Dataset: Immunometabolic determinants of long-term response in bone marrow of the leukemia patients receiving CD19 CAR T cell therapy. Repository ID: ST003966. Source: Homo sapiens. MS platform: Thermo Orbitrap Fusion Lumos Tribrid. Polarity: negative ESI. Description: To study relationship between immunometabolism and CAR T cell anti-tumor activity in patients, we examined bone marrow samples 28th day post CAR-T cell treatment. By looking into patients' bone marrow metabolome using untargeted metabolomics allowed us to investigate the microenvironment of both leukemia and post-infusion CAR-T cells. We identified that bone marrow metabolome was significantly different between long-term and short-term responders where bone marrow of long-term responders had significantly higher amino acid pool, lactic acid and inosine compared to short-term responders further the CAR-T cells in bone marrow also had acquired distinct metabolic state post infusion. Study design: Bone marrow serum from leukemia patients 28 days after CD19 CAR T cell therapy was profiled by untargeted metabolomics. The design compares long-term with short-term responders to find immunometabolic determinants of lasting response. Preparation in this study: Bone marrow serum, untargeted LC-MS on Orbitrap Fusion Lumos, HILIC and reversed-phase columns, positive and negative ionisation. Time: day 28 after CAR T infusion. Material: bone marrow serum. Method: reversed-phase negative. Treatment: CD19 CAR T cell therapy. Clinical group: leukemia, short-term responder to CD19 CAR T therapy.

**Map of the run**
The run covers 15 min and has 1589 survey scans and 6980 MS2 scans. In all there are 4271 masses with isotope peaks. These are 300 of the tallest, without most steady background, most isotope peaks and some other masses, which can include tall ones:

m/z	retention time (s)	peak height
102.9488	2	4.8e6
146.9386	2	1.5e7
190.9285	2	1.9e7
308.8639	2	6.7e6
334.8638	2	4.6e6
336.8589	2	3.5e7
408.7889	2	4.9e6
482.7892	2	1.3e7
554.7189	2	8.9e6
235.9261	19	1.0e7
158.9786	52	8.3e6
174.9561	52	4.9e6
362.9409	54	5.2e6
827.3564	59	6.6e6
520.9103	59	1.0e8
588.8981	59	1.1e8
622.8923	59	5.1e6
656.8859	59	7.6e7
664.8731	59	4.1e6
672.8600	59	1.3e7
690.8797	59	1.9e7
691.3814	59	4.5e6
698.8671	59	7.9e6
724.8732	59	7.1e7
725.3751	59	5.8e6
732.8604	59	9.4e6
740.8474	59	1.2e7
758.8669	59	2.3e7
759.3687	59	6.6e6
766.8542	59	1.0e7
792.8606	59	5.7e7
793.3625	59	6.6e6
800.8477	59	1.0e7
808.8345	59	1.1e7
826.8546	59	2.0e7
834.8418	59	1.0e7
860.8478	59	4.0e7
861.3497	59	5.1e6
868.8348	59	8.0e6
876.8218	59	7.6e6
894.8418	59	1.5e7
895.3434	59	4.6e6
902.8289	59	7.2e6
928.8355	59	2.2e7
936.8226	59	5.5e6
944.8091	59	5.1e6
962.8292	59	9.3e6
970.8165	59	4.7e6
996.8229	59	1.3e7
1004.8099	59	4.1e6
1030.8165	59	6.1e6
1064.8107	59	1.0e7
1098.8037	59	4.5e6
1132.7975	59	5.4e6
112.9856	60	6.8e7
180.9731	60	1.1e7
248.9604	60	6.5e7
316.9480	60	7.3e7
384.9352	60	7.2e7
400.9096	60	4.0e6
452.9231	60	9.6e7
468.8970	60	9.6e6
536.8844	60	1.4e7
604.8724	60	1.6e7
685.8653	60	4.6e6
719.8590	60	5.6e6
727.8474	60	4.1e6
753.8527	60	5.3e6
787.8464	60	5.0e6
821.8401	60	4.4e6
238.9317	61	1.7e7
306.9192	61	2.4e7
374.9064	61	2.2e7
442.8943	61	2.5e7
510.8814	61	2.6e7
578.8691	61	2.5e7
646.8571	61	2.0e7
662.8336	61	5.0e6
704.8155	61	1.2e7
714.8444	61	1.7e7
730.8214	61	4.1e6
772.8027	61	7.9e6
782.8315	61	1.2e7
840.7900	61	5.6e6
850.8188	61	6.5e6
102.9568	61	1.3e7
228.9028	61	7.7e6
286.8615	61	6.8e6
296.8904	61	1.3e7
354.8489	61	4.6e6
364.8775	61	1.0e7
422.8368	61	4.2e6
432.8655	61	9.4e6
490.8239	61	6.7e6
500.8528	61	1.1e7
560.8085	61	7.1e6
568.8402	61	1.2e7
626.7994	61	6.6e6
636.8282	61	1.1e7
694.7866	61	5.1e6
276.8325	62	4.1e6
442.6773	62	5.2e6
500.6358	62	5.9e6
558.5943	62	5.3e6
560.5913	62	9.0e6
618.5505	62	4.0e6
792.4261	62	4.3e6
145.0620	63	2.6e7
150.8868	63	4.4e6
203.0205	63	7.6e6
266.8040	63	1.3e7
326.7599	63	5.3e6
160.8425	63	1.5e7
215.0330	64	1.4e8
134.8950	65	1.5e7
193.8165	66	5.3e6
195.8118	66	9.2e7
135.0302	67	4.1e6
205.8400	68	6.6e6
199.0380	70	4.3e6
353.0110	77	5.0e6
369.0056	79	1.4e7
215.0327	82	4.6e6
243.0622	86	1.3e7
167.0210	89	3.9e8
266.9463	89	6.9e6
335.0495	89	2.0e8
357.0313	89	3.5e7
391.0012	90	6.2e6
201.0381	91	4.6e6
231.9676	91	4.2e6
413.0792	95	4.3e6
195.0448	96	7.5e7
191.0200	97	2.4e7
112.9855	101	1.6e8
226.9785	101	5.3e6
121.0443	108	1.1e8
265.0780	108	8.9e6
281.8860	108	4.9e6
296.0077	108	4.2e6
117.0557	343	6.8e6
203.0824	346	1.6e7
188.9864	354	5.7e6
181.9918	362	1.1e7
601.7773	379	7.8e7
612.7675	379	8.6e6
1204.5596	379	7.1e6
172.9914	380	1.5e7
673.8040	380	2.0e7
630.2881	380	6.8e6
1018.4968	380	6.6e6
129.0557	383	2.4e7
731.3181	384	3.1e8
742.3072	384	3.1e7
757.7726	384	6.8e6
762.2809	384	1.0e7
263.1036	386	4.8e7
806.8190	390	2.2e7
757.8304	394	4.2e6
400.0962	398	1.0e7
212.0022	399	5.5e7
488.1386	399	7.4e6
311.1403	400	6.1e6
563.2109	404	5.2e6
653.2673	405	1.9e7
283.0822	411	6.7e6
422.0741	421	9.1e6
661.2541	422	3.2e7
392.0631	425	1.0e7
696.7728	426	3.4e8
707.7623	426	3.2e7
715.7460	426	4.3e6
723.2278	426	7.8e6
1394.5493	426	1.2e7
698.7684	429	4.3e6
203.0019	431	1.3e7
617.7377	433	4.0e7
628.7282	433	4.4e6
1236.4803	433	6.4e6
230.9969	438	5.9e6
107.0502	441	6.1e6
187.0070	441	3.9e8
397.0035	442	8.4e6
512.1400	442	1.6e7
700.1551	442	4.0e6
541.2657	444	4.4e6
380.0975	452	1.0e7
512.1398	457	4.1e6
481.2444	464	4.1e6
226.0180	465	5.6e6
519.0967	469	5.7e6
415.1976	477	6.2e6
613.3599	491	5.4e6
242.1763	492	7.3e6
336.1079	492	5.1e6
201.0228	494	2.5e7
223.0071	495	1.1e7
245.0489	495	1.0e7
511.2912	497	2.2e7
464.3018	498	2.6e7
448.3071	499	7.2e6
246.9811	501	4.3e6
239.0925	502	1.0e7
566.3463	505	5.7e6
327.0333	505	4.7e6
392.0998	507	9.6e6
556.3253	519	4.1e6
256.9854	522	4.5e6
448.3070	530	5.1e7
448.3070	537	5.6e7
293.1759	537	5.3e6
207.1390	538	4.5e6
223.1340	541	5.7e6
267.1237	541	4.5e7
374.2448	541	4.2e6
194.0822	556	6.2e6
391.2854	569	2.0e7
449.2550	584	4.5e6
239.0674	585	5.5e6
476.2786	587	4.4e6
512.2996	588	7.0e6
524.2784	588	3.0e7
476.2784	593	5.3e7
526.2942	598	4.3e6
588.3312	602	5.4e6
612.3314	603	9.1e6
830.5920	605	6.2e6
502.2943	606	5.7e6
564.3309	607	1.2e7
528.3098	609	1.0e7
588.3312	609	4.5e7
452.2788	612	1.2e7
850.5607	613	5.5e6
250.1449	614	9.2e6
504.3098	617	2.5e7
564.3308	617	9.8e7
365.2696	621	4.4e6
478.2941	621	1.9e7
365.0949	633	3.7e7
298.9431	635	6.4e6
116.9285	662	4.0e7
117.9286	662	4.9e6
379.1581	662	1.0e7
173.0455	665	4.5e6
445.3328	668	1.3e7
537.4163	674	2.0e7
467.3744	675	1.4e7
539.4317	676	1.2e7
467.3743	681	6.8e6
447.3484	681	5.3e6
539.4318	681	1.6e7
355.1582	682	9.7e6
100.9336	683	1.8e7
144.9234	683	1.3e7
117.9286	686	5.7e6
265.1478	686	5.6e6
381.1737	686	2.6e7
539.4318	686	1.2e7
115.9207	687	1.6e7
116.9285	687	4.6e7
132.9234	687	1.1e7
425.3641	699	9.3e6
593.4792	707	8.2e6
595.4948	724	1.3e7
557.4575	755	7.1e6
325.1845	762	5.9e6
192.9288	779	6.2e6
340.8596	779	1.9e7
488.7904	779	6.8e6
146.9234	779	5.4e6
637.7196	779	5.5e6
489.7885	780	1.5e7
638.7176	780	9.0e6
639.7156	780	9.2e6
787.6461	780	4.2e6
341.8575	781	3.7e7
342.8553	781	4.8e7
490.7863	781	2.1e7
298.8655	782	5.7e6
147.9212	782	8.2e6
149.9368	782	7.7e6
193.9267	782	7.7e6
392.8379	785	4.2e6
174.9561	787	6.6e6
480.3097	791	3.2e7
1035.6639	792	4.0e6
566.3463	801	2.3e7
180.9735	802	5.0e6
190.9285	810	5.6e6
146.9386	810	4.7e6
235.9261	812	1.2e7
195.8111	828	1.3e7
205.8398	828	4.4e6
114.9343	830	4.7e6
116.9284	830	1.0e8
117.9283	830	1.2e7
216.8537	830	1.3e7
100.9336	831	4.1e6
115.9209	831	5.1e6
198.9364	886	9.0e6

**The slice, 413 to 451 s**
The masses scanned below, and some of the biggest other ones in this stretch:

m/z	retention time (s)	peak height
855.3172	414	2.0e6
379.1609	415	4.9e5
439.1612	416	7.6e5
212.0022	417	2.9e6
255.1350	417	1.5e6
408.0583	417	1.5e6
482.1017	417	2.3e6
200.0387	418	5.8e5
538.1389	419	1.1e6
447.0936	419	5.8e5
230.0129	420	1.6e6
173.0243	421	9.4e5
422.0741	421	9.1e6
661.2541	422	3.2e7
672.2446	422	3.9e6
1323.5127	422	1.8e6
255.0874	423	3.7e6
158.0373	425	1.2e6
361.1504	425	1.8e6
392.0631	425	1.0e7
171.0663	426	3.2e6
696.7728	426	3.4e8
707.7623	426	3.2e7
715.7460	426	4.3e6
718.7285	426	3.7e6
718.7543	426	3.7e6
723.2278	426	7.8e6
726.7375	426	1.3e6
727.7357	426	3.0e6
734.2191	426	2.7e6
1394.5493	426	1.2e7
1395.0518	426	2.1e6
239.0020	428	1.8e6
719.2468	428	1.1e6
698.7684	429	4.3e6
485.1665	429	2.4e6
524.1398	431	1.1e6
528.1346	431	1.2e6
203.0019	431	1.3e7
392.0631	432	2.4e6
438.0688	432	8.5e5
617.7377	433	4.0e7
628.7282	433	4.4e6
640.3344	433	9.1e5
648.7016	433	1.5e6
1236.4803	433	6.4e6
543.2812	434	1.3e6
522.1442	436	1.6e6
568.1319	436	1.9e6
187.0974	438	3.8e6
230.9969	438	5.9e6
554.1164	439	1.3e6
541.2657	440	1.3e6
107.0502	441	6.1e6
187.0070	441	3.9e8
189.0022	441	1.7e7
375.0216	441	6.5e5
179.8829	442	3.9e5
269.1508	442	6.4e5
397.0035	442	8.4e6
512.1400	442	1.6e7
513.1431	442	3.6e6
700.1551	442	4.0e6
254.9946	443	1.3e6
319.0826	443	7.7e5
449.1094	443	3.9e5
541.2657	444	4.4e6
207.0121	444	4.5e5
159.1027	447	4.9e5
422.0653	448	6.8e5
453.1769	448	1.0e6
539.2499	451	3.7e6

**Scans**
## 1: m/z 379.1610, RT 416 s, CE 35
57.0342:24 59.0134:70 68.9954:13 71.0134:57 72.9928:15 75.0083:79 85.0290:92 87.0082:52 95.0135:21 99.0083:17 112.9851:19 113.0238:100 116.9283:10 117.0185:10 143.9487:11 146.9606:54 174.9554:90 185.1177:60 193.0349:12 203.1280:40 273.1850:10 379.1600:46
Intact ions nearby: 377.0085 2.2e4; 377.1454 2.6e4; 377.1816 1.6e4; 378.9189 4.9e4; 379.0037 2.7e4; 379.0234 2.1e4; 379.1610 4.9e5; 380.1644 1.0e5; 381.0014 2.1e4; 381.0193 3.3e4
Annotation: Likely formula C16H28O10 ([M-H]-, ion C16H27O10-). Estimated probability 0.93.
Peak assignments:
  57.0342 C3H5O-
  59.0134 C2H3O2-
  71.0134 C3H3O2-
  72.9928 C2HO3-
  75.0083 C2H3O3-
  85.0290 C4H5O2-
  87.0082 C3H3O3-
  95.0135 C5H3O2-
  99.0083 C4H3O3-
  113.0238 C5H5O3-
  117.0185 C4H5O4-
  185.1177 C10H17O3-
  193.0349 C6H9O7-
  203.1280 C10H19O4-
  379.1600 C16H27O10- precursor

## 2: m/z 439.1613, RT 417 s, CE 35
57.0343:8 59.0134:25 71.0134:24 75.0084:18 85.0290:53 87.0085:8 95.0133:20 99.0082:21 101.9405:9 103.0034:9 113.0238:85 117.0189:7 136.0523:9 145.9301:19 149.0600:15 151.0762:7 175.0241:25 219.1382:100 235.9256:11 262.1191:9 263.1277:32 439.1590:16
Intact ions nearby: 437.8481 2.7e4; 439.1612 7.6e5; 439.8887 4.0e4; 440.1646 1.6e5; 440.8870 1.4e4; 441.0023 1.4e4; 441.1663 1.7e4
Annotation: Ion formula C21H27O10-; adduct and structure open. Estimated probability 1.00.
Peak assignments:
  57.0343 C3H5O-
  59.0134 C2H3O2-
  71.0134 C3H3O2-
  75.0084 C2H3O3-
  85.0290 C4H5O2-
  87.0085 C3H3O3-
  95.0133 C5H3O2-
  99.0082 C4H3O3-
  103.0034 C3H3O4-
  113.0238 C5H5O3-
  117.0189 C4H5O4-
  149.0600 C9H9O2-
  151.0762 C9H11O2-
  175.0241 C6H7O6-
  219.1382 C14H19O2-
  263.1277 C15H19O4-
  439.1590 C21H27O10- precursor

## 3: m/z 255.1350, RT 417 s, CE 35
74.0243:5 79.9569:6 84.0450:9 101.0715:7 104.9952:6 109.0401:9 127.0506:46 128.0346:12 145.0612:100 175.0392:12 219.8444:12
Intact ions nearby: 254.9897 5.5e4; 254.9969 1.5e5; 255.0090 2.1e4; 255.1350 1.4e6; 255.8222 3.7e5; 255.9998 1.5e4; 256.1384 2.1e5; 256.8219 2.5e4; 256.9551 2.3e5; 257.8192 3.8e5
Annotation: Likely formula C12H20N2O4 ([M-H]-, ion C12H19N2O4-). Estimated probability 0.95. Class: Carboxylic acids and derivatives.
Candidates for C12H20N2O4 [M-H]-, with the chance of each:
  0.14 5-amino-2-(hept-3-enoylamino)-5-oxopentanoic acid, CCCC=CCC(=O)NC(CCC(N)=O)C(=O)O (in silico)
  0.11 N(2)-[(2E)-3-methylhex-2-enoyl]-glutamine, CCCC(C)=CC(=O)NC(CCC(N)=O)C(=O)O
  0.75 something else
Peak assignments:
  74.0243 C2H4NO2-
  84.0450 C4H6NO-
  101.0715 C4H9N2O-
  109.0401 C5H5N2O-
  127.0506 C5H7N2O2-
  128.0346 C5H6NO3-
  145.0612 C5H9N2O3-

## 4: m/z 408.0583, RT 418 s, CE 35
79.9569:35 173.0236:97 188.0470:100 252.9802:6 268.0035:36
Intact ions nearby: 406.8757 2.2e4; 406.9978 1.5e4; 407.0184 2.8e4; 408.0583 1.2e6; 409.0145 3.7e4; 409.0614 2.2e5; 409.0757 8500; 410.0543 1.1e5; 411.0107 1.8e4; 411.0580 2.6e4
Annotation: Likely formula C18H19NO6S2 ([M-H]-, ion C18H18NO6S2-). Estimated probability 0.89. Class: Organic sulfuric acids and derivatives.
Candidates for C18H19NO6S2 [M-H]-, with the chance of each:
  0.17 COc1ccc2c(OC(CCN)c3cccs3)cccc2c1OS(=O)(=O)O (in silico)
  0.83 something else
Peak assignments:
  188.0470 C11H8O3-•
  268.0035 C11H8O6S-•

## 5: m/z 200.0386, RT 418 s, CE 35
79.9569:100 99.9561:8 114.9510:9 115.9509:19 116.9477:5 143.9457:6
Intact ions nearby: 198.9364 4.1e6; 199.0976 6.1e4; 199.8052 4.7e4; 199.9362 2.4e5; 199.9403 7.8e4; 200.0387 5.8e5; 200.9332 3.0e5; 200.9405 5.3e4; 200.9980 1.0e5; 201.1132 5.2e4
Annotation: Candidate ion formulas, none certain: C8H10NO3S-, score 0.41. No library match.

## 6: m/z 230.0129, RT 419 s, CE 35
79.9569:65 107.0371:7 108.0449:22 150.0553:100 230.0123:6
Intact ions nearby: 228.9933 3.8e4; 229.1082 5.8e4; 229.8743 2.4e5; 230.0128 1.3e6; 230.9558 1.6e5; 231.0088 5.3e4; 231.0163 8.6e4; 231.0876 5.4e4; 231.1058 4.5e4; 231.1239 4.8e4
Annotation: Likely formula C8H9NO5S ([M-H]-, ion C8H8NO5S-). Estimated probability 0.97.
Candidates for C8H9NO5S [M-H]-, with the chance of each:
  0.16 Paracetamol sulfate, CC(=O)Nc1ccc(OS(=O)(=O)O)cc1
  0.84 something else
Peak assignments:
  108.0449 C6H6NO-
  150.0553 C8H8NO2- (loss of SO3)
  230.0123 C8H8NO5S- precursor

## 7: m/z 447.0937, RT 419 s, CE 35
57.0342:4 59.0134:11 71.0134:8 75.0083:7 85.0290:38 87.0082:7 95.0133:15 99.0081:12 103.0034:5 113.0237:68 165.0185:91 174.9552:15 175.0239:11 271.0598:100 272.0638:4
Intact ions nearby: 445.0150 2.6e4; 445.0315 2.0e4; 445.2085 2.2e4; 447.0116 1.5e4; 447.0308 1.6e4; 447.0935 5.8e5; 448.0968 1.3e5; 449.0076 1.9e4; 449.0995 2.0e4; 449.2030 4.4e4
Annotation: Ion formula C21H19O11-; adduct and structure open. Estimated probability 1.00. Class: Flavonoids.
Peak assignments:
  57.0342 C3H5O-
  59.0134 C2H3O2-
  71.0134 C3H3O2-
  75.0083 C2H3O3-
  85.0290 C4H5O2-
  87.0082 C3H3O3-
  95.0133 C5H3O2-
  99.0081 C4H3O3-
  103.0034 C3H3O4-
  113.0237 C5H5O3-
  165.0185 C8H5O4-
  175.0239 C6H7O6-
  271.0598 C15H11O5-

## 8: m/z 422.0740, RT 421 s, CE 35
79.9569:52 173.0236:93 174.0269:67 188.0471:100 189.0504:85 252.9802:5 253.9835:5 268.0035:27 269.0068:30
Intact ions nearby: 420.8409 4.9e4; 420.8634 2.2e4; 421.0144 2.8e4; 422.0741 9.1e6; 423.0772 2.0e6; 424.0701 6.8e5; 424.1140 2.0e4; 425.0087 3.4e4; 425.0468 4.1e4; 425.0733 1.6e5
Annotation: [M-H]- of C19H21NO6S2; a weak lead is 5-hydroxy-6-methoxy duloxetine sulfate*, CNCCC(Oc1cccc2c(OS(=O)(=O)O)c(OC)ccc12)c1cccs1 or something close to it. Estimated probability 0.52. Class: Organic sulfuric acids and derivatives.
Candidates for C19H21NO6S2 [M-H]-, with the chance of each:
  0.42 5-hydroxy-6-methoxy duloxetine sulfate*, CNCCC(Oc1cccc2c(OS(=O)(=O)O)c(OC)ccc12)c1cccs1
  0.58 something else
Peak assignments:
  188.0471 C11H8O3-•
  268.0035 C11H8O6S-•

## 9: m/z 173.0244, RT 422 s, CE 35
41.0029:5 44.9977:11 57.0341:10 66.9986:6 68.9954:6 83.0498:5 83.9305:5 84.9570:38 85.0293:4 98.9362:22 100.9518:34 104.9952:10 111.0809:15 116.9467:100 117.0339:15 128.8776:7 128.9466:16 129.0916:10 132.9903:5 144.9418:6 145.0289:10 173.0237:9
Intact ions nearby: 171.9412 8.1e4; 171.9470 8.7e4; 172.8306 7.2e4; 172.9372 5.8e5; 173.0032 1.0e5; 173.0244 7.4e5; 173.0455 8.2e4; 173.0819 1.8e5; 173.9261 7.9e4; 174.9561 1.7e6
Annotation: Elutes with scan 8, whose fragments include this mass, so it may be a piece broken off in the ion source. Going by this scan only: No formula scored well. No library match. The spectrum may be mixed.

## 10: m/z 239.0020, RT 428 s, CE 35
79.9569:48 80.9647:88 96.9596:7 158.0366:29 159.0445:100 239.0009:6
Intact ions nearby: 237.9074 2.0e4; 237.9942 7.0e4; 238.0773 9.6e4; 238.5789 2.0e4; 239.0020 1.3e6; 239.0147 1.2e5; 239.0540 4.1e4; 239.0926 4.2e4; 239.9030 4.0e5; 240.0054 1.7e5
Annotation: Ion formula C10H7O5S-; adduct and structure open. Estimated probability 1.00. Class: Naphthalenes.
Peak assignments:
  80.9647 HO3S-
  96.9596 HO4S-
  158.0366 C10H6O2-•
  159.0445 C10H7O2- (loss of SO3)
  239.0009 C10H7O5S- precursor

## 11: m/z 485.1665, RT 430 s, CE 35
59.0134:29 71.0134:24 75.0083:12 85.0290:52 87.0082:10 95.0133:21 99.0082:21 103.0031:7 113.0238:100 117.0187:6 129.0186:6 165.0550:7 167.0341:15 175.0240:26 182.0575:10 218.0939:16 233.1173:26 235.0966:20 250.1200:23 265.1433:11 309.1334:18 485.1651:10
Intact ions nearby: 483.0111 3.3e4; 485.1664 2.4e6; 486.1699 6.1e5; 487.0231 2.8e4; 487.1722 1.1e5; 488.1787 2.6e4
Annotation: Likely formula C22H30O12 ([M-H]-, ion C22H29O12-). Estimated probability 0.99.
Peak assignments:
  59.0134 C2H3O2-
  71.0134 C3H3O2-
  75.0083 C2H3O3-
  85.0290 C4H5O2-
  87.0082 C3H3O3-
  95.0133 C5H3O2-
  99.0082 C4H3O3-
  103.0031 C3H3O4-
  113.0238 C5H5O3-
  117.0187 C4H5O4-
  129.0186 C5H5O4-
  165.0550 C9H9O3-
  167.0341 C8H7O4-
  175.0240 C6H7O6-
  182.0575 C9H10O4-•
  218.0939 C13H14O3-•
  233.1173 C14H17O3-
  235.0966 C13H15O4-
  250.1200 C14H18O4-•
  265.1433 C15H21O4-
  309.1334 C16H21O6-
  485.1651 C22H29O12- precursor

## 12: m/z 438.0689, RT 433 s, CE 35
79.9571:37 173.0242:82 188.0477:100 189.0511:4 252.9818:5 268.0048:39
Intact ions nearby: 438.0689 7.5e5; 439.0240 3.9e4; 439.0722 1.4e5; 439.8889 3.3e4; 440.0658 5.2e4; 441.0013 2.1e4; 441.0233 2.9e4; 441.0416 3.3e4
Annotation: Tentative composition C19H20NO7S2-. Estimated probability 0.76.
Peak assignments:
  188.0477 C11H8O3-•

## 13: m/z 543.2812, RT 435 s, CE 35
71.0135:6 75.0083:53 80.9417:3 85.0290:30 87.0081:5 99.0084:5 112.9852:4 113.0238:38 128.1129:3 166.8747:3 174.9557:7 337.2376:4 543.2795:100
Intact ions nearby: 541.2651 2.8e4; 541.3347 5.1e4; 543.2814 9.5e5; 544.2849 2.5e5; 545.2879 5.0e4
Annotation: Tentative composition C27H43O11-. Estimated probability 0.78.
Peak assignments:
  71.0135 C3H3O2-
  75.0083 C2H3O3-
  85.0290 C4H5O2-
  87.0081 C3H3O3-
  99.0084 C4H3O3-
  113.0238 C5H5O3-
  337.2376 C20H33O4-
  543.2795 C27H43O11- precursor

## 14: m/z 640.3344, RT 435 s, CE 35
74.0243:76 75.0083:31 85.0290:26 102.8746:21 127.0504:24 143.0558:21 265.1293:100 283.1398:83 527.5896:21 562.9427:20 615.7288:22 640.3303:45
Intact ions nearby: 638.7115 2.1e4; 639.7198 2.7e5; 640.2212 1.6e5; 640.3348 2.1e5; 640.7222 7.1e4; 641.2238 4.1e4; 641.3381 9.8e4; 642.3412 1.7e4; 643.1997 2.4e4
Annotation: Ion formula C32H50NO12-; adduct and structure open. This scan alone may not settle the call. The spectrum may be mixed.

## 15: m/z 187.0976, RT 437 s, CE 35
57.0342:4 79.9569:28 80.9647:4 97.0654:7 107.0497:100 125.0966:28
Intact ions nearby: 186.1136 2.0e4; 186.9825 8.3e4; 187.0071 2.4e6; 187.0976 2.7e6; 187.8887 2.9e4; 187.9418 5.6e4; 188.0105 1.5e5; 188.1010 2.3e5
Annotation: Likely formula C9H16O4 ([M-H]-, ion C9H15O4-). Estimated probability 0.95.
Candidates for C9H16O4 [M-H]-, with the chance of each:
  0.09 3,4-dimethylheptanedioic acid, CC(CCC(=O)O)C(C)CC(=O)O
  0.05 Azelaic acid, O=C(O)CCCCCCCC(=O)O
  0.86 something else
Peak assignments:
  57.0342 C3H5O-
  97.0654 C6H9O- (loss of C3H6O3)
  107.0497 C7H7O-
  125.0966 C8H13O- (loss of CH2O3)

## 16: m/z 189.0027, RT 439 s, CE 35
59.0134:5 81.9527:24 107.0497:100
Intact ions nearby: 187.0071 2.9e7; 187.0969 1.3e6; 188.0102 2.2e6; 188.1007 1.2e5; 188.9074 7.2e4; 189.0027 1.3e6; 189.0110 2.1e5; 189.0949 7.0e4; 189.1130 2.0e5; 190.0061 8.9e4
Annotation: No formula scored well. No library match.

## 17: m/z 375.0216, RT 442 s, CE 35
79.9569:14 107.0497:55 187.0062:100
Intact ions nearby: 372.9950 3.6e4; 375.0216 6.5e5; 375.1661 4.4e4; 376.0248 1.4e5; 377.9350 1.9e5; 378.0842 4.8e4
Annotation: Ion formula C14H15O8S2-; adduct and structure open. Estimated probability 0.99. Class: Organic sulfuric acids and derivatives.
Peak assignments:
  107.0497 C7H7O-
  187.0062 C7H7O4S-

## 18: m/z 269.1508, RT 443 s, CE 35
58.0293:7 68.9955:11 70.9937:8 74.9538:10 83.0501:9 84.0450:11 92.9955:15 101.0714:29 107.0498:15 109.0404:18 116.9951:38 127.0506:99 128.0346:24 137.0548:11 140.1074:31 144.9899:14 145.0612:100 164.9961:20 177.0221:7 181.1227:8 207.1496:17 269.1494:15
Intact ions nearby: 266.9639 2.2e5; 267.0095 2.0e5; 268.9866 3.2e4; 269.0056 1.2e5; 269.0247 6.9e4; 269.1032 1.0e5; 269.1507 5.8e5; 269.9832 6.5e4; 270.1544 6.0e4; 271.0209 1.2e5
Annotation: Ion formula C13H21N2O4-; adduct and structure open. Estimated probability 1.00. Class: Carboxylic acids and derivatives.
Peak assignments:
  58.0293 C2H4NO-
  83.0501 C5H7O-
  84.0450 C4H6NO-
  101.0714 C4H9N2O-
  107.0498 C7H7O-
  109.0404 C5H5N2O-
  127.0506 C5H7N2O2-
  128.0346 C5H6NO3-
  140.1074 C8H14NO-
  145.0612 C5H9N2O3-
  181.1227 C11H17O2- (loss of C2H4N2O2)
  207.1496 C12H19N2O- (loss of CH2O3)
  269.1494 C13H21N2O4- precursor

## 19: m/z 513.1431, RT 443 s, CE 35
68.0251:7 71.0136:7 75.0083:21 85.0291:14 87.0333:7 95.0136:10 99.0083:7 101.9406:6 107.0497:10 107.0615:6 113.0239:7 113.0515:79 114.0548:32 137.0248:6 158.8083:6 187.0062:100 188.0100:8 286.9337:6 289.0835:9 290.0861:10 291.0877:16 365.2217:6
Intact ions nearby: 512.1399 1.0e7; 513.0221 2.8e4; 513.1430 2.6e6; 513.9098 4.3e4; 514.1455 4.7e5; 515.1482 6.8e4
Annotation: No formula scored well. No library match.

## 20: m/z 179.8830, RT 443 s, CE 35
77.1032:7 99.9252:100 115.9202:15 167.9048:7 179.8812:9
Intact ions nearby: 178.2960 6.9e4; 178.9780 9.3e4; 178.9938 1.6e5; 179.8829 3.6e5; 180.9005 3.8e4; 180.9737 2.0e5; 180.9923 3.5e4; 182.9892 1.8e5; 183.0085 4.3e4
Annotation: Reads as inorganic or metal-containing ion. Estimated probability 0.65.

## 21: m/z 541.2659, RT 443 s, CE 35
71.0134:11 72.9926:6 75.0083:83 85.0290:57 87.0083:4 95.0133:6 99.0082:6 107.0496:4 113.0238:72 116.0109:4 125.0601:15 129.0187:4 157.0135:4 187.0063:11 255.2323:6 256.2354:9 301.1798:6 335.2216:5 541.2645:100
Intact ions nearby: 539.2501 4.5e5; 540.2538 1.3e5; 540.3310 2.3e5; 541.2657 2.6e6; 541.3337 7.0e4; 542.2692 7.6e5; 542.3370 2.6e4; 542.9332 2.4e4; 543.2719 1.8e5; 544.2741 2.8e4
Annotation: Likely formula C27H42O11 ([M-H]-, ion C27H41O11-). Estimated probability 0.85. Class: Steroids and steroid derivatives.
Candidates for C27H42O11 [M-H]-, with the chance of each:
  0.24 Cortolone-3-glucuronide, CC12CC(OC3OC(C(=O)O)C(O)C(O)C3O)CCC1CCC1C2C(=O)CC2(C)C1CCC2(O)C(O)CO
  0.13 CC12CCC(O)CC1CCC1C2C(O)CC2(C)C1CCC2(O)C(=O)COC1OC(C(=O)O)C(O)C(O)C1O
  0.13 CC12CCC(OC3OC(C(=O)O)C(O)C(O)C3O)CC1CCC1C2C(O)CC2(C)C1CCC2(O)C(=O)CO
  0.50 something else
Peak assignments:
  71.0134 C3H3O2-
  72.9926 C2HO3-
  75.0083 C2H3O3-
  85.0290 C4H5O2-
  87.0083 C3H3O3-
  95.0133 C5H3O2-
  99.0082 C4H3O3-
  107.0496 C7H7O-
  113.0238 C5H5O3-
  125.0601 C7H9O2-
  129.0187 C5H5O4-
  157.0135 C6H5O5-
  255.2323 C16H31O2-
  301.1798 C19H25O3-
  335.2216 C20H31O4-
  541.2645 C27H41O11- precursor

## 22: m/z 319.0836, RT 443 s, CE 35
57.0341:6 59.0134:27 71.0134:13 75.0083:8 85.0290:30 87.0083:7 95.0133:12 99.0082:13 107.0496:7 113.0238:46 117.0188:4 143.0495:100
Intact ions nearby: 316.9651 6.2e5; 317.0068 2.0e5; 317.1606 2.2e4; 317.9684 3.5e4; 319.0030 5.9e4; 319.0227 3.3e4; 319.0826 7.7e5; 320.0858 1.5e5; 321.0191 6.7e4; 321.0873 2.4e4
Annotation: Likely formula C16H16O7 ([M-H]-, ion C16H15O7-). Estimated probability 0.95. Class: Organooxygen compounds.
Candidates for C16H16O7 [M-H]-, with the chance of each:
  0.22 1-Naphthyl glucuronide, O=C(O)C1OC(Oc2cccc3ccccc23)C(O)C(O)C1O
  0.22 2-naphthol glucuronide, O=C(O)C1OC(Oc2ccc3ccccc3c2)C(O)C(O)C1O
  0.56 something else
Peak assignments:
  57.0341 C3H5O-
  59.0134 C2H3O2-
  71.0134 C3H3O2-
  75.0083 C2H3O3-
  85.0290 C4H5O2-
  87.0083 C3H3O3-
  95.0133 C5H3O2-
  99.0082 C4H3O3-
  107.0496 C7H7O-
  113.0238 C5H5O3-
  117.0188 C4H5O4-
  143.0495 C10H7O-

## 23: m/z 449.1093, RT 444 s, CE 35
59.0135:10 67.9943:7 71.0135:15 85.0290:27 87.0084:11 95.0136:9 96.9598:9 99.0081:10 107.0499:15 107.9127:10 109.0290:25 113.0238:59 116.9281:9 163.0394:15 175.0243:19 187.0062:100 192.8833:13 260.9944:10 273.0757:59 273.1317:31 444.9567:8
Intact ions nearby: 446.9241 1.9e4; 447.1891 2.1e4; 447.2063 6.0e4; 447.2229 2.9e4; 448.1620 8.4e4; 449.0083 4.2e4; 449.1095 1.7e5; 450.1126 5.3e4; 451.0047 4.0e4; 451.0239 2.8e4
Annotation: Tentative composition C21H21O11-. Estimated probability 0.79.
Peak assignments:
  59.0135 C2H3O2-
  71.0135 C3H3O2-
  85.0290 C4H5O2-
  87.0084 C3H3O3-
  95.0136 C5H3O2-
  99.0081 C4H3O3-
  107.0499 C7H7O-
  109.0290 C6H5O2-
  113.0238 C5H5O3-
  163.0394 C9H7O3-
  175.0243 C6H7O6-
  273.0757 C15H13O5-

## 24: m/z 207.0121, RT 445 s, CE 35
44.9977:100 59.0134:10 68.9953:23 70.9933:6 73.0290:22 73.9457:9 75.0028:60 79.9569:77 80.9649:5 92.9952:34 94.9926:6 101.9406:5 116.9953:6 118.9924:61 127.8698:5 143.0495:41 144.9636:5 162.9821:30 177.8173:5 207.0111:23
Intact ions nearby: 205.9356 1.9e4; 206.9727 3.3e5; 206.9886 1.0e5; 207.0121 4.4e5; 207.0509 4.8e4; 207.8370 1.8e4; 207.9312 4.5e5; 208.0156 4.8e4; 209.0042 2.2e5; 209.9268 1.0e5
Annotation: Likely formula C10H8O3S ([M-H]-, ion C10H7O3S-). The spectrum may be mixed.

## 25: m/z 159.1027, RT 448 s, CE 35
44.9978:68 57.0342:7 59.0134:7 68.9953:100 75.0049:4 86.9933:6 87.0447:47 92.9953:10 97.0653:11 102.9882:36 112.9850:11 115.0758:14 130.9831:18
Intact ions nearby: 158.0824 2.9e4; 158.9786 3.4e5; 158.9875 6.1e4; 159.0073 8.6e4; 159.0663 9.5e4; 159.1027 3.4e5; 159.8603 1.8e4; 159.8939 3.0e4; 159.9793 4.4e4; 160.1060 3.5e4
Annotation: Ion formula C8H15O3-; adduct and structure open. Some main peaks are unassigned, so the spectrum may be mixed. The spectrum may be mixed.

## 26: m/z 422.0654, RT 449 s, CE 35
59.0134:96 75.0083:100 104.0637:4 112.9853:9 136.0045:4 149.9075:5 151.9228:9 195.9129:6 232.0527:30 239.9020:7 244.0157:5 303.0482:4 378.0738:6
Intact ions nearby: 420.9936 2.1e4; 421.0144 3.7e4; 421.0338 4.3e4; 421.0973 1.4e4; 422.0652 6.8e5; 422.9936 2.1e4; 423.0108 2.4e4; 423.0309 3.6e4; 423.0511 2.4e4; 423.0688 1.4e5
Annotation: No formula scored well. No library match.

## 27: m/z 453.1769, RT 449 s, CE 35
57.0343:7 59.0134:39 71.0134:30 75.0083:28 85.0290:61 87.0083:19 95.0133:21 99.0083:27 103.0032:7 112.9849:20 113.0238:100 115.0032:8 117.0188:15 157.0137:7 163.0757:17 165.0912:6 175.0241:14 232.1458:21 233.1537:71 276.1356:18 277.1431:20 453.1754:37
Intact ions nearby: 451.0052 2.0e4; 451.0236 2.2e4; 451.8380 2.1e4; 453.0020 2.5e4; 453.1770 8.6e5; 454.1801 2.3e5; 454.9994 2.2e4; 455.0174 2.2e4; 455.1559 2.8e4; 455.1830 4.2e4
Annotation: C22H30O10, seen as [M-H]-. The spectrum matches alpha-CEHC glucuronide, Cc1c(C)c2c(c(C)c1OC1OC(C(=O)O)C(O)C(O)C1O)CCC(C)(CCC(=O)O)O2 (MSI level 2). Stereochemistry is not determined. Class: Organooxygen compounds.
Peak assignments:
  59.0134 C2H3O2-
  71.0134 C3H3O2-
  75.0083 C2H3O3-
  85.0290 C4H5O2-
  87.0083 C3H3O3-
  95.0133 C5H3O2-
  99.0083 C4H3O3-
  103.0032 C3H3O4-
  113.0238 C5H5O3-
  117.0188 C4H5O4-
  163.0757 C10H11O2-
  175.0241 C6H7O6-
  232.1458 C15H20O2-•
  233.1537 C15H21O2-
  276.1356 C16H20O4-•
  277.1431 C16H21O4-
  453.1754 C22H29O10- precursor

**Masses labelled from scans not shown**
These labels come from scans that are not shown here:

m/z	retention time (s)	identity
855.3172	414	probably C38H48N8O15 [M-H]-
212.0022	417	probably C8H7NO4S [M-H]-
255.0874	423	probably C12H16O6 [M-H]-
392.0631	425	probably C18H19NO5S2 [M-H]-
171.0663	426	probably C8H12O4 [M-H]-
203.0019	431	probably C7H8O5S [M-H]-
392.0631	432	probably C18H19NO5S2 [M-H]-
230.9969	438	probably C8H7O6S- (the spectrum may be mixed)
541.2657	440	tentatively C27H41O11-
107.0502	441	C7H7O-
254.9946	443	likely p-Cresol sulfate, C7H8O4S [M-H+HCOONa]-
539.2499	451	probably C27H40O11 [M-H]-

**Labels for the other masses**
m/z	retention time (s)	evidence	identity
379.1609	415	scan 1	probably C16H28O10 [M-H]-
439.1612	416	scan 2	C21H27O10-
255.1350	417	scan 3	probably C12H20N2O4 [M-H]-
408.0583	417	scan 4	probably C18H19NO6S2 [M-H]-
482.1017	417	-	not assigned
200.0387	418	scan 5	not assigned
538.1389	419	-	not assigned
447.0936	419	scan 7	C21H19O11-
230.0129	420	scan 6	probably C8H9NO5S [M-H]-
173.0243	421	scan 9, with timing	probably an in-source fragment of the molecule that gives 422.0741 (C19H21NO6S2)
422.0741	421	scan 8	probably C19H21NO6S2 [M-H]-
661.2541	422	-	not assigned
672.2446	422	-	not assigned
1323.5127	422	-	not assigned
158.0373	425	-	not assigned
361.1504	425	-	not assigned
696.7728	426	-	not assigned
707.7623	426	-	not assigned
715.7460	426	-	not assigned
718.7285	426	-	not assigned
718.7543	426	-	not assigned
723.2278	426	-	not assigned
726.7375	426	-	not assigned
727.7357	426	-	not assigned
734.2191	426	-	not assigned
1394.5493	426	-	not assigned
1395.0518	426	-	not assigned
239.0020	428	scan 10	C10H7O5S-
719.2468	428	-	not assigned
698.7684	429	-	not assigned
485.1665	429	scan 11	probably C22H30O12 [M-H]-
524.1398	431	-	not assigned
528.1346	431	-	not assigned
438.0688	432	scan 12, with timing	probably [M+HCOO]- of the molecule that gives 392.0631 (C18H19NO5S2)
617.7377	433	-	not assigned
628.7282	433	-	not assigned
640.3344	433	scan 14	probably C32H50NO12- (the spectrum may be mixed)
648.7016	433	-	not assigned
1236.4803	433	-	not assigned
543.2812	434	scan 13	tentatively C27H43O11-
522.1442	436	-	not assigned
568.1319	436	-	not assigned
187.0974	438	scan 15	probably C9H16O4 [M-H]-
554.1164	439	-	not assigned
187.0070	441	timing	probably [M-H]- of the molecule that gives 254.9946 (likely p-Cresol sulfate)
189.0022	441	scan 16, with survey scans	probably an isotope peak of 187.0070
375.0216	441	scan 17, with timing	probably [2M-H]- of the molecule that gives 254.9946 (likely p-Cresol sulfate)
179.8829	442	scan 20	probably an inorganic or metal-containing ion
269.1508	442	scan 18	C13H21N2O4-
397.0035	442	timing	probably [2M+Na-2H]- of the molecule that gives 254.9946 (likely p-Cresol sulfate)
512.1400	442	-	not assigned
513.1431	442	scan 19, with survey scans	probably an isotope peak of 512.1400
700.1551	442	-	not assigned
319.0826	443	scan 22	probably C16H16O7 [M-H]-
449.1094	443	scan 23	tentatively C21H21O11-
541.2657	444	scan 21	probably C27H42O11 [M-H]-
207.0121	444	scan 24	probably C10H8O3S [M-H]- (the spectrum may be mixed)
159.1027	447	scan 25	probably C8H15O3- (the spectrum may be mixed)
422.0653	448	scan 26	not assigned
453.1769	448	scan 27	putatively alpha-CEHC glucuronide or an isomer, C22H30O10 [M-H]-

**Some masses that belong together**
- At 421 s, 2 masses probably come from one molecule, C19H21NO6S2: 422.0741 [M-H]- and 173.0243 fragment.
- At 432 s, 2 masses probably come from one molecule, C18H19NO5S2: 392.0631 [M-H]- and 438.0688 [M+HCOO]-.
- At 443 s, 4 masses probably come from one molecule, likely p-Cresol sulfate (C7H8O4S): 254.9946 [M-H+HCOONa]-, 187.0070 [M-H]-, 375.0216 [2M-H]- and 397.0035 [2M+Na-2H]-.